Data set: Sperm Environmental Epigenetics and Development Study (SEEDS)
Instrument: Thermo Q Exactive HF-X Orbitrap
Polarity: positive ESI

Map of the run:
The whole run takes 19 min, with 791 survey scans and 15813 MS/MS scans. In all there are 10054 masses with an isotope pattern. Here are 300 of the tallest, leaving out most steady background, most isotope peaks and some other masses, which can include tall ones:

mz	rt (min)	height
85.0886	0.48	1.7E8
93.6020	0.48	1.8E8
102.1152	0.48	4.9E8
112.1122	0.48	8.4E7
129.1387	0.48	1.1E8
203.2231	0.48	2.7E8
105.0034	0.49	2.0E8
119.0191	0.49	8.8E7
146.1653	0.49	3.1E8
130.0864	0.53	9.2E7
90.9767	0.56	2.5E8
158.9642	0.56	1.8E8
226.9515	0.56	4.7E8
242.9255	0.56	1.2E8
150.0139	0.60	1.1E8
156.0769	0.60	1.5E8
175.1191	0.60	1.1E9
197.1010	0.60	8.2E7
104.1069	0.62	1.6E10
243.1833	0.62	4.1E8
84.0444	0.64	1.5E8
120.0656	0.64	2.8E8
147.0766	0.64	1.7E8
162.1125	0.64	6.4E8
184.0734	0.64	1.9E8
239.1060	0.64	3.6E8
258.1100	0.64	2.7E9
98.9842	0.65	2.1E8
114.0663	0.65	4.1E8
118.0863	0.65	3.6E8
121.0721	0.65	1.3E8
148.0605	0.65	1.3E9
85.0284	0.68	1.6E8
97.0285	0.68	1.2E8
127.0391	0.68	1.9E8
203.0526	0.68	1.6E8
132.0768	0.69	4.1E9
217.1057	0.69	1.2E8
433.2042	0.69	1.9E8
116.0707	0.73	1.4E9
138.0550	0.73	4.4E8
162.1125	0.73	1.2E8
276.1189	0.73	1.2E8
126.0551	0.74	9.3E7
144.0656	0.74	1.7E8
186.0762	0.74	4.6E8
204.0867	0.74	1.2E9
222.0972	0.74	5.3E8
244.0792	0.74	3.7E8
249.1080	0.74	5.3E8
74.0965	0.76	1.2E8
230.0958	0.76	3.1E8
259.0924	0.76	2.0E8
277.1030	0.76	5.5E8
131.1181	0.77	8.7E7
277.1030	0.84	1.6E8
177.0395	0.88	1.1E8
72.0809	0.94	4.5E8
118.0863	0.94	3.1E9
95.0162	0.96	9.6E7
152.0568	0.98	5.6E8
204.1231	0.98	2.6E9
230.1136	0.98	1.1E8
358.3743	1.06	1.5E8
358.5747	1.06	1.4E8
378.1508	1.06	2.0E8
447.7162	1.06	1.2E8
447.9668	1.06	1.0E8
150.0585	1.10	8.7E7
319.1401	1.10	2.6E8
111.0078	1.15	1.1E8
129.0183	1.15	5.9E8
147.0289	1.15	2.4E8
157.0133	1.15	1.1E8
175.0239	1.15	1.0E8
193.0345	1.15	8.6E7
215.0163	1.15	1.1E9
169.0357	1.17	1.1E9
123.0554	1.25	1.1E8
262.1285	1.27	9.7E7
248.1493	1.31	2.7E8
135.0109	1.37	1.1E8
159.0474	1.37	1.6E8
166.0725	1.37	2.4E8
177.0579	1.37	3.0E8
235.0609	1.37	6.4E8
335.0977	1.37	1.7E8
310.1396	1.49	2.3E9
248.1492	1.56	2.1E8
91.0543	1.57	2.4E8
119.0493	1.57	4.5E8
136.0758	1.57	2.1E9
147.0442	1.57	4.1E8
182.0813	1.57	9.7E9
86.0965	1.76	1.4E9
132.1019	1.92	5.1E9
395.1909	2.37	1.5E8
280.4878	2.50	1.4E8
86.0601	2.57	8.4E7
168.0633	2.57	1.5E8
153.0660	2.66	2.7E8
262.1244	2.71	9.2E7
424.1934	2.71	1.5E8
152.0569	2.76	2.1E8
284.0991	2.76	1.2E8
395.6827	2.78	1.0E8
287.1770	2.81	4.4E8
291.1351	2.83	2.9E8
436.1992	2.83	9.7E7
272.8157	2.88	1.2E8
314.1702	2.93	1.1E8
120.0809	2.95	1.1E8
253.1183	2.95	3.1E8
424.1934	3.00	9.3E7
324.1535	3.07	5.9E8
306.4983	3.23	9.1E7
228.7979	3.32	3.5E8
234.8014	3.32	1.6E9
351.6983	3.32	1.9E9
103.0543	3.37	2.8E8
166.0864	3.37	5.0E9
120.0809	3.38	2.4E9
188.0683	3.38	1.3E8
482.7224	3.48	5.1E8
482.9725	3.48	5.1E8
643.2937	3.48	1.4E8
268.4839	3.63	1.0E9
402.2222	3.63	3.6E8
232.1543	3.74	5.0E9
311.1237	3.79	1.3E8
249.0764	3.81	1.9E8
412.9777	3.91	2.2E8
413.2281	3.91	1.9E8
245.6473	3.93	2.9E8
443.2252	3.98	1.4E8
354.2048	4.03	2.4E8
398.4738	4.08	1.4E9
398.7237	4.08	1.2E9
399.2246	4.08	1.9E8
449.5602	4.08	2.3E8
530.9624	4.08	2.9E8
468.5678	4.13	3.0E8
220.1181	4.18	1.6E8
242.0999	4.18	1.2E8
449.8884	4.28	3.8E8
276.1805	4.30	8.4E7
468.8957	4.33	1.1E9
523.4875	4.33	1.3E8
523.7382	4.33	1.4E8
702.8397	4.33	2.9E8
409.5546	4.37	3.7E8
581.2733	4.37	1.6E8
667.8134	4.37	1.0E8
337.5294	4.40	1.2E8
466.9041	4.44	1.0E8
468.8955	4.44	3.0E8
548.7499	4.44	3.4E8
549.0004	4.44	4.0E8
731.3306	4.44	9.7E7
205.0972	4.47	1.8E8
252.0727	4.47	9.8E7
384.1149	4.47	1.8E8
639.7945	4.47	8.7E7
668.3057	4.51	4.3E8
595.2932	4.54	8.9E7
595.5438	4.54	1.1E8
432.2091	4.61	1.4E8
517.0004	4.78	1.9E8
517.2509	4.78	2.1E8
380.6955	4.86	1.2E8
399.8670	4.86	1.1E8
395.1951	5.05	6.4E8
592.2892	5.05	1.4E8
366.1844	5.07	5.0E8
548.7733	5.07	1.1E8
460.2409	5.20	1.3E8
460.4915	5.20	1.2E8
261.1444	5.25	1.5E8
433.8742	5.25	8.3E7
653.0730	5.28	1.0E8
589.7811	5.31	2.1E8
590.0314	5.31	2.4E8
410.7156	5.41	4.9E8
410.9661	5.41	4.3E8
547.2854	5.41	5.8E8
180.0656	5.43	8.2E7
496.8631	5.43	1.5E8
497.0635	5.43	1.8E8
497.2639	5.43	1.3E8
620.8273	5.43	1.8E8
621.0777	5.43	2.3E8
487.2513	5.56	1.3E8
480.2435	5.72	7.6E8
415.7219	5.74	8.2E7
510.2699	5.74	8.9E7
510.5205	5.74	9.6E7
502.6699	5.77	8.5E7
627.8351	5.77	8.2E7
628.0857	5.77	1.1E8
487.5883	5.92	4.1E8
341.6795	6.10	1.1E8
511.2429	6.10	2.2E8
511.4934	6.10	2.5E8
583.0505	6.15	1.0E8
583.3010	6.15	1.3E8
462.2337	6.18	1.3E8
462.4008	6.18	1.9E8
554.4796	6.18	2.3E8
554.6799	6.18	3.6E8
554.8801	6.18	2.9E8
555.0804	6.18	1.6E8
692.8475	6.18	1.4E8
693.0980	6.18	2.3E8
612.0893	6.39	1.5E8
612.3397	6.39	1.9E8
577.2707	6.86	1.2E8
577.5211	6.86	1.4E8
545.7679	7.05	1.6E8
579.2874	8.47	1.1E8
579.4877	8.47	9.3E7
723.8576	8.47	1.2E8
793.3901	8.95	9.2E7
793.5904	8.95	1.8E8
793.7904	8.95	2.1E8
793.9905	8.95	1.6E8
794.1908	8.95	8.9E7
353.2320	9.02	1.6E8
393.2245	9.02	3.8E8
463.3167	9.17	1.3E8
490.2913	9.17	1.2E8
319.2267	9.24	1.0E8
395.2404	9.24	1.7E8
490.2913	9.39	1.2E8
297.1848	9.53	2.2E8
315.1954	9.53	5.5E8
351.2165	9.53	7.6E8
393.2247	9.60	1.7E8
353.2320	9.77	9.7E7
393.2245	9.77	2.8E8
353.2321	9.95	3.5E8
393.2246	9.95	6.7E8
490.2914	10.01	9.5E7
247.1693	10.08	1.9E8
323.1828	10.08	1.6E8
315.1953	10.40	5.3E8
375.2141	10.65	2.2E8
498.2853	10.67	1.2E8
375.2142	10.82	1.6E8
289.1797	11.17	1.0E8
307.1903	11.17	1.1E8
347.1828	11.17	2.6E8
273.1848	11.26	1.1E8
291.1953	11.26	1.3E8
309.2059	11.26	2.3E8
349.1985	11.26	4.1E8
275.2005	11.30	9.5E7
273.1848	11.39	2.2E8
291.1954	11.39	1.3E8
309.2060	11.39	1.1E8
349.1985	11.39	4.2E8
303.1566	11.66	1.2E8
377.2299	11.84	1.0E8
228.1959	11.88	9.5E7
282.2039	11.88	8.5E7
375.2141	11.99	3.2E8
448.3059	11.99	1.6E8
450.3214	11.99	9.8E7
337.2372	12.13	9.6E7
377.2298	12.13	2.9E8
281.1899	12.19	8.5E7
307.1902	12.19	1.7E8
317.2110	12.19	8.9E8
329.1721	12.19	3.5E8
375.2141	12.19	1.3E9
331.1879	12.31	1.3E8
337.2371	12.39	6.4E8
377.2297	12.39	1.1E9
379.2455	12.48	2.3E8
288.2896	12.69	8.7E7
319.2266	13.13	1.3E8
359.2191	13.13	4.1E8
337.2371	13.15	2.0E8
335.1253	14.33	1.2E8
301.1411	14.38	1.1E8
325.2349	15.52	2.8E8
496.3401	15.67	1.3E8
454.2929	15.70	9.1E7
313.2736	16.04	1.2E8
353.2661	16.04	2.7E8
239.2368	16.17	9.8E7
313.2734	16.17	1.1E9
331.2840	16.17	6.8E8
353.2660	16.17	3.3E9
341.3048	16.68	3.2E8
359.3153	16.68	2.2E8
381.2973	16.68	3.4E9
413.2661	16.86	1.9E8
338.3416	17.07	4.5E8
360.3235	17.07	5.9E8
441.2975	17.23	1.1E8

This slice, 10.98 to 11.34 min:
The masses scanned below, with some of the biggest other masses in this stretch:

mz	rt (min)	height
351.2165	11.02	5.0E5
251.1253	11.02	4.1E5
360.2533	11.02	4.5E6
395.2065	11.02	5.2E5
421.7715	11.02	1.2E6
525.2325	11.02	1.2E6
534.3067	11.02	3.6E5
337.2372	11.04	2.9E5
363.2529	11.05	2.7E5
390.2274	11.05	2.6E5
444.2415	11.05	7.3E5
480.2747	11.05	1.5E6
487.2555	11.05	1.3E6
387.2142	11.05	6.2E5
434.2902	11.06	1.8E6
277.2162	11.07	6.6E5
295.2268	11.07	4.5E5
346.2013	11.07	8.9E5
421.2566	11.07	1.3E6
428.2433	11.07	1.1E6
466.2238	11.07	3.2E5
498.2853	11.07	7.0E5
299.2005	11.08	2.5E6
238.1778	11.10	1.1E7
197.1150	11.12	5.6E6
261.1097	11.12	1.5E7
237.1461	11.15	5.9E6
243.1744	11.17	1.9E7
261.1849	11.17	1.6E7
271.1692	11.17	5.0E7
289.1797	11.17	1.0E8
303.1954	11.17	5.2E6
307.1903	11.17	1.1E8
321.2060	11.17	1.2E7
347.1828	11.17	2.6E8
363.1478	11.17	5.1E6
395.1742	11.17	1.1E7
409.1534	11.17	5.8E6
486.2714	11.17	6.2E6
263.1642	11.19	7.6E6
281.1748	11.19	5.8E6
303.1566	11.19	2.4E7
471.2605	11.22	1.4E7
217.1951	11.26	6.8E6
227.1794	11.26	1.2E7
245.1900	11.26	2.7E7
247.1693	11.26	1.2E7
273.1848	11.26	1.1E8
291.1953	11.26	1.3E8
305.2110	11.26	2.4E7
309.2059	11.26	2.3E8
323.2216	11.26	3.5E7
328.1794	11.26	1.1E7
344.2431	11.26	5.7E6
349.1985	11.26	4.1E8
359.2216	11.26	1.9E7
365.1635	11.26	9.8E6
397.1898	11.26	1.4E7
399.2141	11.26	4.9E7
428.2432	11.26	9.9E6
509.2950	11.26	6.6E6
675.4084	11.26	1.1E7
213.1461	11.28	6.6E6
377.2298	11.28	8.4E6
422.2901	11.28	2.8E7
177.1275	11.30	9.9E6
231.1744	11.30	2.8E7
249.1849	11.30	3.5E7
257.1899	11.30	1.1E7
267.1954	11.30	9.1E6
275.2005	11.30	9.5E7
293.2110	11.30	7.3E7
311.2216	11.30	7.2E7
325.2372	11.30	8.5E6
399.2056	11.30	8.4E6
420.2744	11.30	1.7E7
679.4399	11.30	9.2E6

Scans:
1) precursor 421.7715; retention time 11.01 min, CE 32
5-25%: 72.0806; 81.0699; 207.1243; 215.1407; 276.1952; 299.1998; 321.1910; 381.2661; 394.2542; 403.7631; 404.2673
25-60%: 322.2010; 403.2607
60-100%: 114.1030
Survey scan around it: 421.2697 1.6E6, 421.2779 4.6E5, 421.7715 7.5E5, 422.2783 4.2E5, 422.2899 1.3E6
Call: Low-mass fragments fit 114.1030 C5H12N3+, 81.0699 C6H9+, 72.0806 C4H10N+. The spectrum may be mixed.

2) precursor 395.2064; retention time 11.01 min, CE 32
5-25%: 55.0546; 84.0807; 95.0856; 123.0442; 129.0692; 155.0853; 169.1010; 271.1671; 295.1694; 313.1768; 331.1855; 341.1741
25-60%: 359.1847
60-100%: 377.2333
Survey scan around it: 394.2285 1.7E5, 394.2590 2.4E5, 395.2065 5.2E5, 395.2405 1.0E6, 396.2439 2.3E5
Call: Best ion formula, uncertain: C21H31O7+. The spectrum may be mixed.

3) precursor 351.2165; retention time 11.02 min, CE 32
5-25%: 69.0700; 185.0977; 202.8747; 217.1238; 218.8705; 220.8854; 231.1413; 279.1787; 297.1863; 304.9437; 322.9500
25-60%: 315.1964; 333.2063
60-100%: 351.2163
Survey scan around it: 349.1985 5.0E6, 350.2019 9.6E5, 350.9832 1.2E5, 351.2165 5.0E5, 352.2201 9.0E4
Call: C20H31O5+; most likely C20H30O5 as [M+H]+. No structure assigned. (p = 0.77).
Assigned peaks:
- 69.0700: C5H9+
- 297.1863: C20H25O2+ loss of 3 H2O
- 315.1964: C20H27O3+ loss of 2 H2O
- 333.2063: C20H29O4+ loss of H2O
- 351.2163: C20H31O5+ (precursor)
Candidates for C20H30O5 [M+H]+, with the chance of each:
- 19-hydroxy-PGB2, CC(O)CCCC(O)C=CC1=C(CC=CCCCC(=O)O)C(=O)CC1, p=0.12
- something else, p=0.88

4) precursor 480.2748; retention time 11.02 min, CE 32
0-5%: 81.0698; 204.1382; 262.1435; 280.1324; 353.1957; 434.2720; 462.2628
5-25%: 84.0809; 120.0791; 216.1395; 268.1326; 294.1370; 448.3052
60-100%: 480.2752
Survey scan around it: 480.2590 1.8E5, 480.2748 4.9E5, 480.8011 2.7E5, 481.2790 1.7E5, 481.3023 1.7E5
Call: C29H38NO5+; most likely C29H37NO5 as [M+H]+. No structure assigned. (p = 0.72) The spectrum may be mixed.
Assigned peaks:
- 81.0698: C6H9+
- 84.0809: C5H10N+
- 204.1382: C13H18NO+
- 216.1395: C14H18NO+
- 262.1435: C15H20NO3+
- 268.1326: C17H18NO2+
- 462.2628: C29H36NO4+ loss of H2O
- 480.2752: C29H38NO5+ (precursor)

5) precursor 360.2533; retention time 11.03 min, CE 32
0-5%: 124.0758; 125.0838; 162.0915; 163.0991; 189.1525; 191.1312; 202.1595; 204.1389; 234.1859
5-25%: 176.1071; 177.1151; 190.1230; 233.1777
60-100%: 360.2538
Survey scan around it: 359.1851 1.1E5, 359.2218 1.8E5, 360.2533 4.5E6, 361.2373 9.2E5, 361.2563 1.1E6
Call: Ion formula C22H34NO3+; adduct and structure open. (p = 0.90).
Assigned peaks:
- 124.0758: C7H10NO+
- 162.0915: C10H12NO+ loss of C12H22O2
- 163.0991: C10H13NO+•
- 176.1071: C11H14NO+ loss of C11H20O2
- 177.1151: C11H15NO+•
- 190.1230: C12H16NO+ loss of C10H18O2
- 202.1595: C14H20N+ loss of C8H14O3
- 204.1389: C13H18NO+ loss of C9H16O2
- 233.1777: C15H23NO+•
- 234.1859: C15H24NO+ loss of C7H10O2
- 360.2538: C22H34NO3+ (precursor)

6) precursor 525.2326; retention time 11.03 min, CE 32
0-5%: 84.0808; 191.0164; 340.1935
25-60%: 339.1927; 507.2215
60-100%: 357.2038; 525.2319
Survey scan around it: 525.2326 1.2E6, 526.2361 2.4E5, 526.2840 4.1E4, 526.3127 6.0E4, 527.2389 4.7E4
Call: Mass differences fit H2O to 507.2215. Formula candidates: C25H34N4NaO7+ 0.23.

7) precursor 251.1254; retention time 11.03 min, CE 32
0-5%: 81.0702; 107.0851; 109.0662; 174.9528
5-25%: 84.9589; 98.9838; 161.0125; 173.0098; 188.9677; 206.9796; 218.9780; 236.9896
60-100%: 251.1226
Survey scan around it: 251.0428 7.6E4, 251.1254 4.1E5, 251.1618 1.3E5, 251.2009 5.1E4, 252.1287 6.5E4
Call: Low-mass fragments fit 107.0851 C8H11+, 81.0702 C6H9+.

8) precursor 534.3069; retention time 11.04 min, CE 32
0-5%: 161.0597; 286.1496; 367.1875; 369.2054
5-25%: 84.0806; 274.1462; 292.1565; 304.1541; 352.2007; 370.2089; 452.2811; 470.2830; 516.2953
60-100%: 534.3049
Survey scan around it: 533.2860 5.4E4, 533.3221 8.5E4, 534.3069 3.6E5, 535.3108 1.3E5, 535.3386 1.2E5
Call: C29H44NO8+; most likely C29H43NO8 as [M+H]+. No structure assigned. This scan alone may not settle the call. (p = 0.79).
Assigned peaks:
- 84.0806: C5H10N+
- 161.0597: C10H9O2+
- 286.1496: C10H24NO8+
- 304.1541: C17H22NO4+
- 369.2054: C23H29O4+ loss of C6H15NO4
- 452.2811: C28H38NO4+
- 516.2953: C29H42NO7+ loss of H2O
- 534.3049: C29H44NO8+ (precursor)

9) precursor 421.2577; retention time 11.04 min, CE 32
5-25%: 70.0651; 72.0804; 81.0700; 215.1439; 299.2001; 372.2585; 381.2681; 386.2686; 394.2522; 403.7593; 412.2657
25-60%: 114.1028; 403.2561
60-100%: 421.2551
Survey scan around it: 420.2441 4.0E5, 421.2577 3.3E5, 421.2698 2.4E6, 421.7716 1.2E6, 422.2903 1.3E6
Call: Low-mass fragments fit 114.1028 C5H12N3+, 81.0700 C6H9+, 72.0804 C4H10N+, 70.0651 C4H8N+. Commonly read as 70.0651 (proline immonium), though other structures fit. The spectrum may be mixed.

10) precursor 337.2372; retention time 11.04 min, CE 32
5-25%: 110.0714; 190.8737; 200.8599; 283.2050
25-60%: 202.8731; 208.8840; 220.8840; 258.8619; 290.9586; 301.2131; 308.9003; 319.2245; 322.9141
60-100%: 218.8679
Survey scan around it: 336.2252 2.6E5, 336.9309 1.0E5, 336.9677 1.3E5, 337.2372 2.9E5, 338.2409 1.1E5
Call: C20H33O4+; most likely C20H32O4 as [M+H]+. No structure assigned. Much of the strong signal is not assigned to this ion. The spectrum may be mixed.

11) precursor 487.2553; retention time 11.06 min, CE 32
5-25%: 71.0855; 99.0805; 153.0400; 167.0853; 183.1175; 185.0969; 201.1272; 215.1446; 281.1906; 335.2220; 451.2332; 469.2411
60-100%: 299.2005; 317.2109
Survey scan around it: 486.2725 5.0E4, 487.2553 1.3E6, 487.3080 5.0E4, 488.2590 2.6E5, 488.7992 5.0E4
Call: Best ion formula, uncertain: C25H35N4O6+. This scan alone may not settle the call. (p = 0.76).
Assigned peaks:
- 71.0855: C5H11+
- 99.0805: C6H11O+
- 167.0853: C13H11+
- 183.1175: C14H15+
- 185.0969: C13H13O+
- 201.1272: C14H17O+
- 281.1906: C20H25O+
- 299.2005: C20H27O2+ loss of C5H8N4O4
- 317.2109: C20H29O3+ loss of C5H6N4O3
- 335.2220: C20H31O4+ loss of C5H4N4O2
- 451.2332: C25H31N4O4+ loss of 2 H2O

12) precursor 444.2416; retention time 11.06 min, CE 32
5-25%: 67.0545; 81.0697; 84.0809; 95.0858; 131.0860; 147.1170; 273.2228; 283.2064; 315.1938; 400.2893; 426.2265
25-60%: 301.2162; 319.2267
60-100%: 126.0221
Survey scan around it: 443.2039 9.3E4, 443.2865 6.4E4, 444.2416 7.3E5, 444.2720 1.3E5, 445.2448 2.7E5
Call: Ion formula C22H38NO6S+; adduct and structure open. (p = 0.93).
Assigned peaks:
- 67.0545: C5H7+
- 81.0697: C6H9+
- 84.0809: C5H10N+
- 95.0858: C7H11+
- 126.0221: C2H8NO3S+
- 131.0860: C10H11+
- 147.1170: C11H15+
- 283.2064: C20H27O+
- 301.2162: C20H29O2+
- 319.2267: C20H31O3+ loss of C2H7NO3S

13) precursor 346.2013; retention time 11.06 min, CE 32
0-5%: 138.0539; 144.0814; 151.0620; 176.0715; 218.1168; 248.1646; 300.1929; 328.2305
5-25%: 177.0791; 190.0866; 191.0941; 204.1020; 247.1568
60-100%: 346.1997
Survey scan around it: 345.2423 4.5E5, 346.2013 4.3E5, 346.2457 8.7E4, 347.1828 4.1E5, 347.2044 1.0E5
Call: Ion formula C20H28NO4+; adduct and structure open. (p = 0.96).
Assigned peaks:
- 144.0814: C10H10N+
- 151.0620: C8H9NO2+•
- 176.0715: C10H10NO2+ loss of C10H18O2
- 177.0791: C10H11NO2+•
- 190.0866: C11H12NO2+ loss of C9H16O2
- 191.0941: C11H13NO2+•
- 204.1020: C12H14NO2+ loss of C8H14O2
- 218.1168: C13H16NO2+ loss of C7H12O2
- 247.1568: C15H21NO2+•
- 248.1646: C15H22NO2+ loss of C5H6O2
- 346.1997: C20H28NO4+ (precursor)

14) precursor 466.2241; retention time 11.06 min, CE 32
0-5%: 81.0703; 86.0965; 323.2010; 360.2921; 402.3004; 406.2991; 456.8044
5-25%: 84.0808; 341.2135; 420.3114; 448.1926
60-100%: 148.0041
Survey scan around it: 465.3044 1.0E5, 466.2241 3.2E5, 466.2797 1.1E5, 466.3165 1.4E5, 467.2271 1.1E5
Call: C22H37NNaO6S+; most likely C22H37NO6S as [M+Na]+. No structure assigned. (p = 0.91).
Assigned peaks:
- 81.0703: C6H9+
- 84.0808: C5H10N+
- 86.0965: C5H12N+
- 148.0041: C2H7NNaO3S+
- 323.2010: C17H32NaO2S+ loss of C5H5NO4
- 341.2135: C17H34NaO3S+ loss of C5H3NO3

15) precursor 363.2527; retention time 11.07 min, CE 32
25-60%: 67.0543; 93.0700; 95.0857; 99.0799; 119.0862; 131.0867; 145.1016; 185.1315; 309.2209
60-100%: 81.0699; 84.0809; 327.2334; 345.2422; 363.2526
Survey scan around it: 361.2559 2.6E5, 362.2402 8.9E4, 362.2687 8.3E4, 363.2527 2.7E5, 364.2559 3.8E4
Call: Mass differences fit H2O to 345.2422, 3 H2O to 309.2209. Low-mass fragments fit 145.1016 C11H13+, 119.0862 C9H11+, 95.0857 C7H11+, 93.0700 C7H9+, 84.0809 C5H10N+, 81.0699 C6H9+, 67.0543 C5H7+. Commonly read as 84.0809 (lysine or pipecolate immonium), though other structures fit.

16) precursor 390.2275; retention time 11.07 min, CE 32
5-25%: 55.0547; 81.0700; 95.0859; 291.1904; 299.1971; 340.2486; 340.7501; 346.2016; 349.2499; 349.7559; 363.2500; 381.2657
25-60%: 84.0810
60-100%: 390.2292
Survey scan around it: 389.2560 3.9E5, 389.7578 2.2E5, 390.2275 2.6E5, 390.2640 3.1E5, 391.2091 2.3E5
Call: Best ion formula, uncertain: C22H32NO5+. The spectrum may be mixed.

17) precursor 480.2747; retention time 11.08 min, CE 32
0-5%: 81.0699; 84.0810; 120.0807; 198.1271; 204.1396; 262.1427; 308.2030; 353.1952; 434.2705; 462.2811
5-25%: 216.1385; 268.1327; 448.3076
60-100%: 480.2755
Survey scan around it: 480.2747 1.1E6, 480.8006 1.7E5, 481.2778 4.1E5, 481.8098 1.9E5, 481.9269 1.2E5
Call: C29H38NO5+; most likely C29H37NO5 as [M+H]+. No structure assigned. (p = 0.73).
Assigned peaks:
- 81.0699: C6H9+
- 84.0810: C5H10N+
- 120.0807: C8H10N+
- 198.1271: C14H16N+
- 216.1385: C14H18NO+
- 268.1327: C17H18NO2+
- 434.2705: C28H36NO3+ loss of CH2O2
- 480.2755: C29H38NO5+ (precursor)

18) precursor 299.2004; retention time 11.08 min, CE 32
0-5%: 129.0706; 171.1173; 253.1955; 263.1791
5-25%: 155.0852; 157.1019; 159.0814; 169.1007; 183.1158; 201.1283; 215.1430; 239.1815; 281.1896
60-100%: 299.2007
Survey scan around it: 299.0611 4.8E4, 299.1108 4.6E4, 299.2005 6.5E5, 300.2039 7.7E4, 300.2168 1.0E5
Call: Ion formula C20H27O2+; adduct and structure open. (p = 1.00).
Assigned peaks:
- 129.0706: C10H9+ loss of C10H18O2
- 155.0852: C12H11+ loss of C8H16O2
- 157.1019: C12H13+ loss of C8H14O2
- 159.0814: C11H11O+ loss of C9H16O
- 169.1007: C13H13+ loss of C7H14O2
- 171.1173: C13H15+ loss of C7H12O2
- 201.1283: C14H17O+ loss of C6H10O
- 215.1430: C15H19O+ loss of C5H8O
- 253.1955: C19H25+ loss of CH2O2
- 263.1791: C20H23+ loss of 2 H2O
- 281.1896: C20H25O+ loss of H2O
- 299.2007: C20H27O2+ (precursor)
Candidates for C20H28O3 [M+H-H2O]+, with the chance of each:
- 15-deoxy-PGJ2, CCCCCC=CC=C1C(=O)C=CC1CC=CCCCC(=O)O, p=0.37
- CCCCCCC=CC1C=CC(=O)C1=CC=CCCCC(=O)O, p=0.14
- 8-deoxy-J2-IsoP, CCCCCC1C(=O)C=CC1=CC=CCC=CCCCC(=O)O, p=0.06
- something else, p=0.43

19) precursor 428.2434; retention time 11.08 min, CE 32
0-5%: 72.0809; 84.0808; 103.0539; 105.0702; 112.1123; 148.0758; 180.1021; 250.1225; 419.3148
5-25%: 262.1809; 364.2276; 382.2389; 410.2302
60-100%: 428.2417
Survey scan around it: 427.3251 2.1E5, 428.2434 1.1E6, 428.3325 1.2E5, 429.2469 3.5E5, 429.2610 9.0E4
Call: C25H34NO5+; most likely C25H33NO5 as [M+H]+. No structure assigned. (p = 0.81).
Assigned peaks:
- 72.0809: C4H10N+
- 84.0808: C5H10N+
- 103.0539: C8H7+
- 105.0702: C8H9+
- 112.1123: C7H14N+
- 148.0758: C9H10NO+
- 180.1021: C10H14NO2+
- 250.1225: C17H16NO+ loss of C8H18O4
- 262.1809: C16H24NO2+ loss of C9H10O3
- 364.2276: C24H30NO2+ loss of CH2O2 + H2O
- 382.2389: C24H32NO3+ loss of CH2O2
- 428.2417: C25H34NO5+ (precursor)

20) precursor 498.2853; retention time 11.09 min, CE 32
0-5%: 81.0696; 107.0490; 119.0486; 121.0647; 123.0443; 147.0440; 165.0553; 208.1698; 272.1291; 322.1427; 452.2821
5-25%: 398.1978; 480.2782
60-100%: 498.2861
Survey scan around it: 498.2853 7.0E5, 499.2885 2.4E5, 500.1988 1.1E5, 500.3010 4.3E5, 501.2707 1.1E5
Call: Best ion formula, uncertain: C29H40NO6+. (p = 0.83).
Assigned peaks:
- 81.0696: C6H9+
- 107.0490: C7H7O+
- 119.0486: C8H7O+
- 121.0647: C8H9O+
- 123.0443: C7H7O2+
- 147.0440: C9H7O2+
- 165.0553: C9H9O3+
- 208.1698: C13H22NO+
- 272.1291: C16H18NO3+
- 398.1978: C23H28NO5+ loss of C6H12O
- 498.2861: C29H40NO6+ (precursor)

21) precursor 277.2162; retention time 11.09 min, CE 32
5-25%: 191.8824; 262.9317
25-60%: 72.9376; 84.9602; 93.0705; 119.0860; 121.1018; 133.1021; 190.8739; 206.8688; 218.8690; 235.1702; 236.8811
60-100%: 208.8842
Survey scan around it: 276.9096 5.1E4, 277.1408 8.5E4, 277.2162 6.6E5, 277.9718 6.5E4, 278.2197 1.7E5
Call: Ion formula C18H29O2+; adduct and structure open.

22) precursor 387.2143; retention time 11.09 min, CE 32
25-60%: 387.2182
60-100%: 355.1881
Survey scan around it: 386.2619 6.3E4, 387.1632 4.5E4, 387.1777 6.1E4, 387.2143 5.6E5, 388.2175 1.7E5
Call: Ion formula C21H32NaO5+; adduct and structure open. This ion alone may not settle the call. (p = 0.93).
Assigned peaks:
- 355.1881: C20H28NaO4+ loss of CH4O
- 387.2182: C21H32NaO5+ (precursor)

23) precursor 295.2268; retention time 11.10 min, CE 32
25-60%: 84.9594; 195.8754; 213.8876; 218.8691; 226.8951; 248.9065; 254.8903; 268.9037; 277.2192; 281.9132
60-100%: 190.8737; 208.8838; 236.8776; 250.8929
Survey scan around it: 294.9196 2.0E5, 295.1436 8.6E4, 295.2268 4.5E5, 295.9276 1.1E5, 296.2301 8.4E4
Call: Not annotated. The spectrum may be mixed.

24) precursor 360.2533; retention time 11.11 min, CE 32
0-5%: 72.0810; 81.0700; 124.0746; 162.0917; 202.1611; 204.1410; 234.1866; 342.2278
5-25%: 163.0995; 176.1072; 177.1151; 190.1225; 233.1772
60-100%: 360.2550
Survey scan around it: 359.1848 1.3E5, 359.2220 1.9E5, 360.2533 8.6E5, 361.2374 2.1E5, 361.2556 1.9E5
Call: Ion formula C22H34NO3+; adduct and structure open. (p = 0.90).
Assigned peaks:
- 72.0810: C4H10N+
- 81.0700: C6H9+
- 162.0917: C10H12NO+ loss of C12H22O2
- 163.0995: C10H13NO+•
- 176.1072: C11H14NO+ loss of C11H20O2
- 190.1225: C12H16NO+ loss of C10H18O2
- 233.1772: C15H23NO+•
- 360.2550: C22H34NO3+ (precursor)

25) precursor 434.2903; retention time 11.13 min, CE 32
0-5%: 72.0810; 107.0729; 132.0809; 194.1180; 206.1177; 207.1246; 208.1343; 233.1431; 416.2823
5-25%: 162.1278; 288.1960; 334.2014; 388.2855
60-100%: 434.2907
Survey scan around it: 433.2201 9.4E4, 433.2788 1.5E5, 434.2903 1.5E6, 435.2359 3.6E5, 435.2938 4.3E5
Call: Ion formula C25H40NO5+; adduct and structure open. (p = 0.98).
Assigned peaks:
- 72.0810: C4H10N+
- 107.0729: C7H9N+•
- 132.0809: C9H10N+
- 162.1278: C11H16N+
- 194.1180: C11H16NO2+
- 206.1177: C12H16NO2+
- 207.1246: C12H17NO2+•
- 208.1343: C12H18NO2+
- 288.1960: C18H26NO2+ loss of C7H14O3
- 334.2014: C19H28NO4+ loss of C6H12O
- 388.2855: C24H38NO3+ loss of CH2O2
- 434.2907: C25H40NO5+ (precursor)

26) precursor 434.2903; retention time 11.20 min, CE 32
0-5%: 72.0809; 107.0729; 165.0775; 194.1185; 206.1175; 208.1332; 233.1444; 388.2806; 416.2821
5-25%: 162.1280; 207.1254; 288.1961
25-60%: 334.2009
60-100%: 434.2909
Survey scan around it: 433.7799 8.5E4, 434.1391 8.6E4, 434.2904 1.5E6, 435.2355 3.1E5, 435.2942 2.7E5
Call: Ion formula C25H40NO5+; adduct and structure open. (p = 0.98).
Assigned peaks:
- 72.0809: C4H10N+
- 107.0729: C7H9N+•
- 162.1280: C11H16N+
- 194.1185: C11H16NO2+
- 206.1175: C12H16NO2+
- 207.1254: C12H17NO2+•
- 208.1332: C12H18NO2+
- 288.1961: C18H26NO2+ loss of C7H14O3
- 334.2009: C19H28NO4+ loss of C6H12O
- 434.2909: C25H40NO5+ (precursor)

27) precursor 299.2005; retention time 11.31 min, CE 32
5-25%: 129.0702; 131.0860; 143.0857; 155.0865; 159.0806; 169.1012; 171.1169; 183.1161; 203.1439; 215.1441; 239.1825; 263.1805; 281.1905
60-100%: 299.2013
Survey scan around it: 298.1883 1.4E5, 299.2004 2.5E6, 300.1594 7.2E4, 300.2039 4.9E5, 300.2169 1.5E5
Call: [M+H-H2O]+ of C20H28O3; best candidate, uncertain: 15-deoxy-PGJ2, CCCCCC=CC=C1C(=O)C=CC1CC=CCCCC(=O)O. (p = 0.56).
Assigned peaks:
- 129.0702: C10H9+ loss of C10H18O2
- 131.0860: C10H11+ loss of C10H16O2
- 143.0857: C11H11+ loss of C9H16O2
- 155.0865: C12H11+ loss of C8H16O2
- 159.0806: C11H11O+ loss of C9H16O
- 169.1012: C13H13+ loss of C7H14O2
- 171.1169: C13H15+ loss of C7H12O2
- 183.1161: C14H15+ loss of C6H12O2
- 203.1439: C14H19O+ loss of C6H8O
- 215.1441: C15H19O+ loss of C5H8O
- 263.1805: C20H23+ loss of 2 H2O
- 281.1905: C20H25O+ loss of H2O
- 299.2013: C20H27O2+ (precursor)
Candidates, with the chance of each:
- 15-deoxy-PGJ2, CCCCCC=CC=C1C(=O)C=CC1CC=CCCCC(=O)O as [M+H-H2O]+, p=0.56
- Prostaglandin J2, CCCCCC(O)C=CC1C(=O)C=CC1CC=CCCCC(=O)O as [M+H-2H2O]+, p=0.17
- CCCCCC=CC=C1C(=O)CC(O)C1CC=CCCCC(=O)O as [M+H-2H2O]+, p=0.07
- 15-deoxy-Delta(12,14)-prostaglandin A2, CCCCCC=CC=C1C=CC(=O)C1CC=CCCCC(=O)O as [M+H-H2O]+, p=0.05
- something else, p=0.15

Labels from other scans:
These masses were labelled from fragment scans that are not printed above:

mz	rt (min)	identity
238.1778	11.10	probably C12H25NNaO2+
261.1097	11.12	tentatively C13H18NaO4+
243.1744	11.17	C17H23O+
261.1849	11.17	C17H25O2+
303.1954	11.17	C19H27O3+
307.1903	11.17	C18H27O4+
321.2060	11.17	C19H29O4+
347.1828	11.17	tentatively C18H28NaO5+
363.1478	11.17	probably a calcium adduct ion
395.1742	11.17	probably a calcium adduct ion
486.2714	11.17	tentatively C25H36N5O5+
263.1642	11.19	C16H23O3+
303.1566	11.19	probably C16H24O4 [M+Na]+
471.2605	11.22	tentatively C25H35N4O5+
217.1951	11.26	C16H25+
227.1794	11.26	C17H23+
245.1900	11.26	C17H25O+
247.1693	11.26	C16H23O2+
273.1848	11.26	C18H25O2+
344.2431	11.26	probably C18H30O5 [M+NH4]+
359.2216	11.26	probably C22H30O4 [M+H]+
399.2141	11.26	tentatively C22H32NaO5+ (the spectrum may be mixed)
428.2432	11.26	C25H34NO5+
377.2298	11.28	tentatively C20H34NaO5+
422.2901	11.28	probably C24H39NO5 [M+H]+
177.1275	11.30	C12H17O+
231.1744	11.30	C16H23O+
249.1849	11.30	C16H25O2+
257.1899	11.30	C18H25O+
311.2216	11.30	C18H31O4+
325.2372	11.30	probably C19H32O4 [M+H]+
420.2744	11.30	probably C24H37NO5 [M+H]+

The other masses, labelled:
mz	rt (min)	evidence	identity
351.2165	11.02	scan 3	probably C20H30O5 [M+H]+
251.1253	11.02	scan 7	unassigned
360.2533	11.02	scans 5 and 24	C22H34NO3+
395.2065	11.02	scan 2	tentatively C21H31O7+ (the spectrum may be mixed)
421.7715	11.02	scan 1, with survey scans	probably an isotope peak of 421.2697
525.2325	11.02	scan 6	unassigned
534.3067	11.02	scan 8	probably C29H43NO8 [M+H]+
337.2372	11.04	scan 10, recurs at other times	probably C20H32O4 [M+H]+ (the spectrum may be mixed) (perhaps background, or a peak's tail)
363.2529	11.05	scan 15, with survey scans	probably an isotope peak of 360.2533
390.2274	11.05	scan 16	tentatively C22H32NO5+ (the spectrum may be mixed)
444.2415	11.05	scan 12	C22H38NO6S+
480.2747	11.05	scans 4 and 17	probably C29H37NO5 [M+H]+ (the spectrum may be mixed)
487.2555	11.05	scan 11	tentatively C25H35N4O6+
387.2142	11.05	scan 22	probably C21H32NaO5+
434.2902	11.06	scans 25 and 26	C25H40NO5+
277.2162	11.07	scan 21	probably C18H29O2+
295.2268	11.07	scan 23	unassigned
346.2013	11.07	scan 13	C20H28NO4+
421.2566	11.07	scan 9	unassigned
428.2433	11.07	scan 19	probably C25H33NO5 [M+H]+
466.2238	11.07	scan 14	probably C22H37NO6S [M+Na]+
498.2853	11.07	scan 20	tentatively C29H40NO6+
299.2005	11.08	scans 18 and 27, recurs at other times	tentatively 15-deoxy-PGJ2, C20H28O3 [M+H-H2O]+ (perhaps background, or a peak's tail)
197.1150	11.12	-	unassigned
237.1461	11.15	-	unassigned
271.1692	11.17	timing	probably [M+H-2H2O]+ of the molecule that gives 307.1903 (C18H26O4)
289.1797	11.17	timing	probably [M+H-H2O]+ of the molecule that gives 307.1903 (C18H26O4)
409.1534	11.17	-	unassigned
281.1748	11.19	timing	probably [M+H]+ of the molecule that gives 303.1566 (C16H24O4)
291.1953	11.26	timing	probably [M+H-2H2O]+ of the molecule that gives 344.2431 (C18H30O5)
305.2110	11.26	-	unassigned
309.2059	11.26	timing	probably [M+H-H2O]+ of the molecule that gives 344.2431 (C18H30O5)
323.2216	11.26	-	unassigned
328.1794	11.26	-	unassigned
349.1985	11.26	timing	probably [M+Na]+ of the molecule that gives 344.2431 (C18H30O5)
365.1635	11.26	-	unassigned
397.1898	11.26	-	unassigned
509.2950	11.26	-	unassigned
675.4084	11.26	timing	probably [2M+Na]+ of the molecule that gives 344.2431 (C18H30O5)
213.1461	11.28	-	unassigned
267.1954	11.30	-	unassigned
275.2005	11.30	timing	probably [M+H-2H2O]+ of the molecule that gives 311.2216 (C18H30O4)
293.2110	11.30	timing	probably [M+H-H2O]+ of the molecule that gives 311.2216 (C18H30O4)
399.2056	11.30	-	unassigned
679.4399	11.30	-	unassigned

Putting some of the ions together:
- At 11.17 min, 3 masses probably come from one molecule, C18H26O4: 307.1903 [M+H]+, 289.1797 [M+H-H2O]+ and 271.1692 [M+H-2H2O]+.
- At 11.19 min, 2 masses probably come from one molecule, C16H24O4: 303.1566 [M+Na]+ and 281.1748 [M+H]+.
- At 11.26 min, 5 masses probably come from one molecule, C18H30O5: 344.2431 [M+NH4]+, 349.1985 [M+Na]+, 309.2059 [M+H-H2O]+, 291.1953 [M+H-2H2O]+ and 675.4084 [2M+Na]+.
- At 11.30 min, 3 masses probably come from one molecule, C18H30O4: 311.2216 [M+H]+, 293.2110 [M+H-H2O]+ and 275.2005 [M+H-2H2O]+.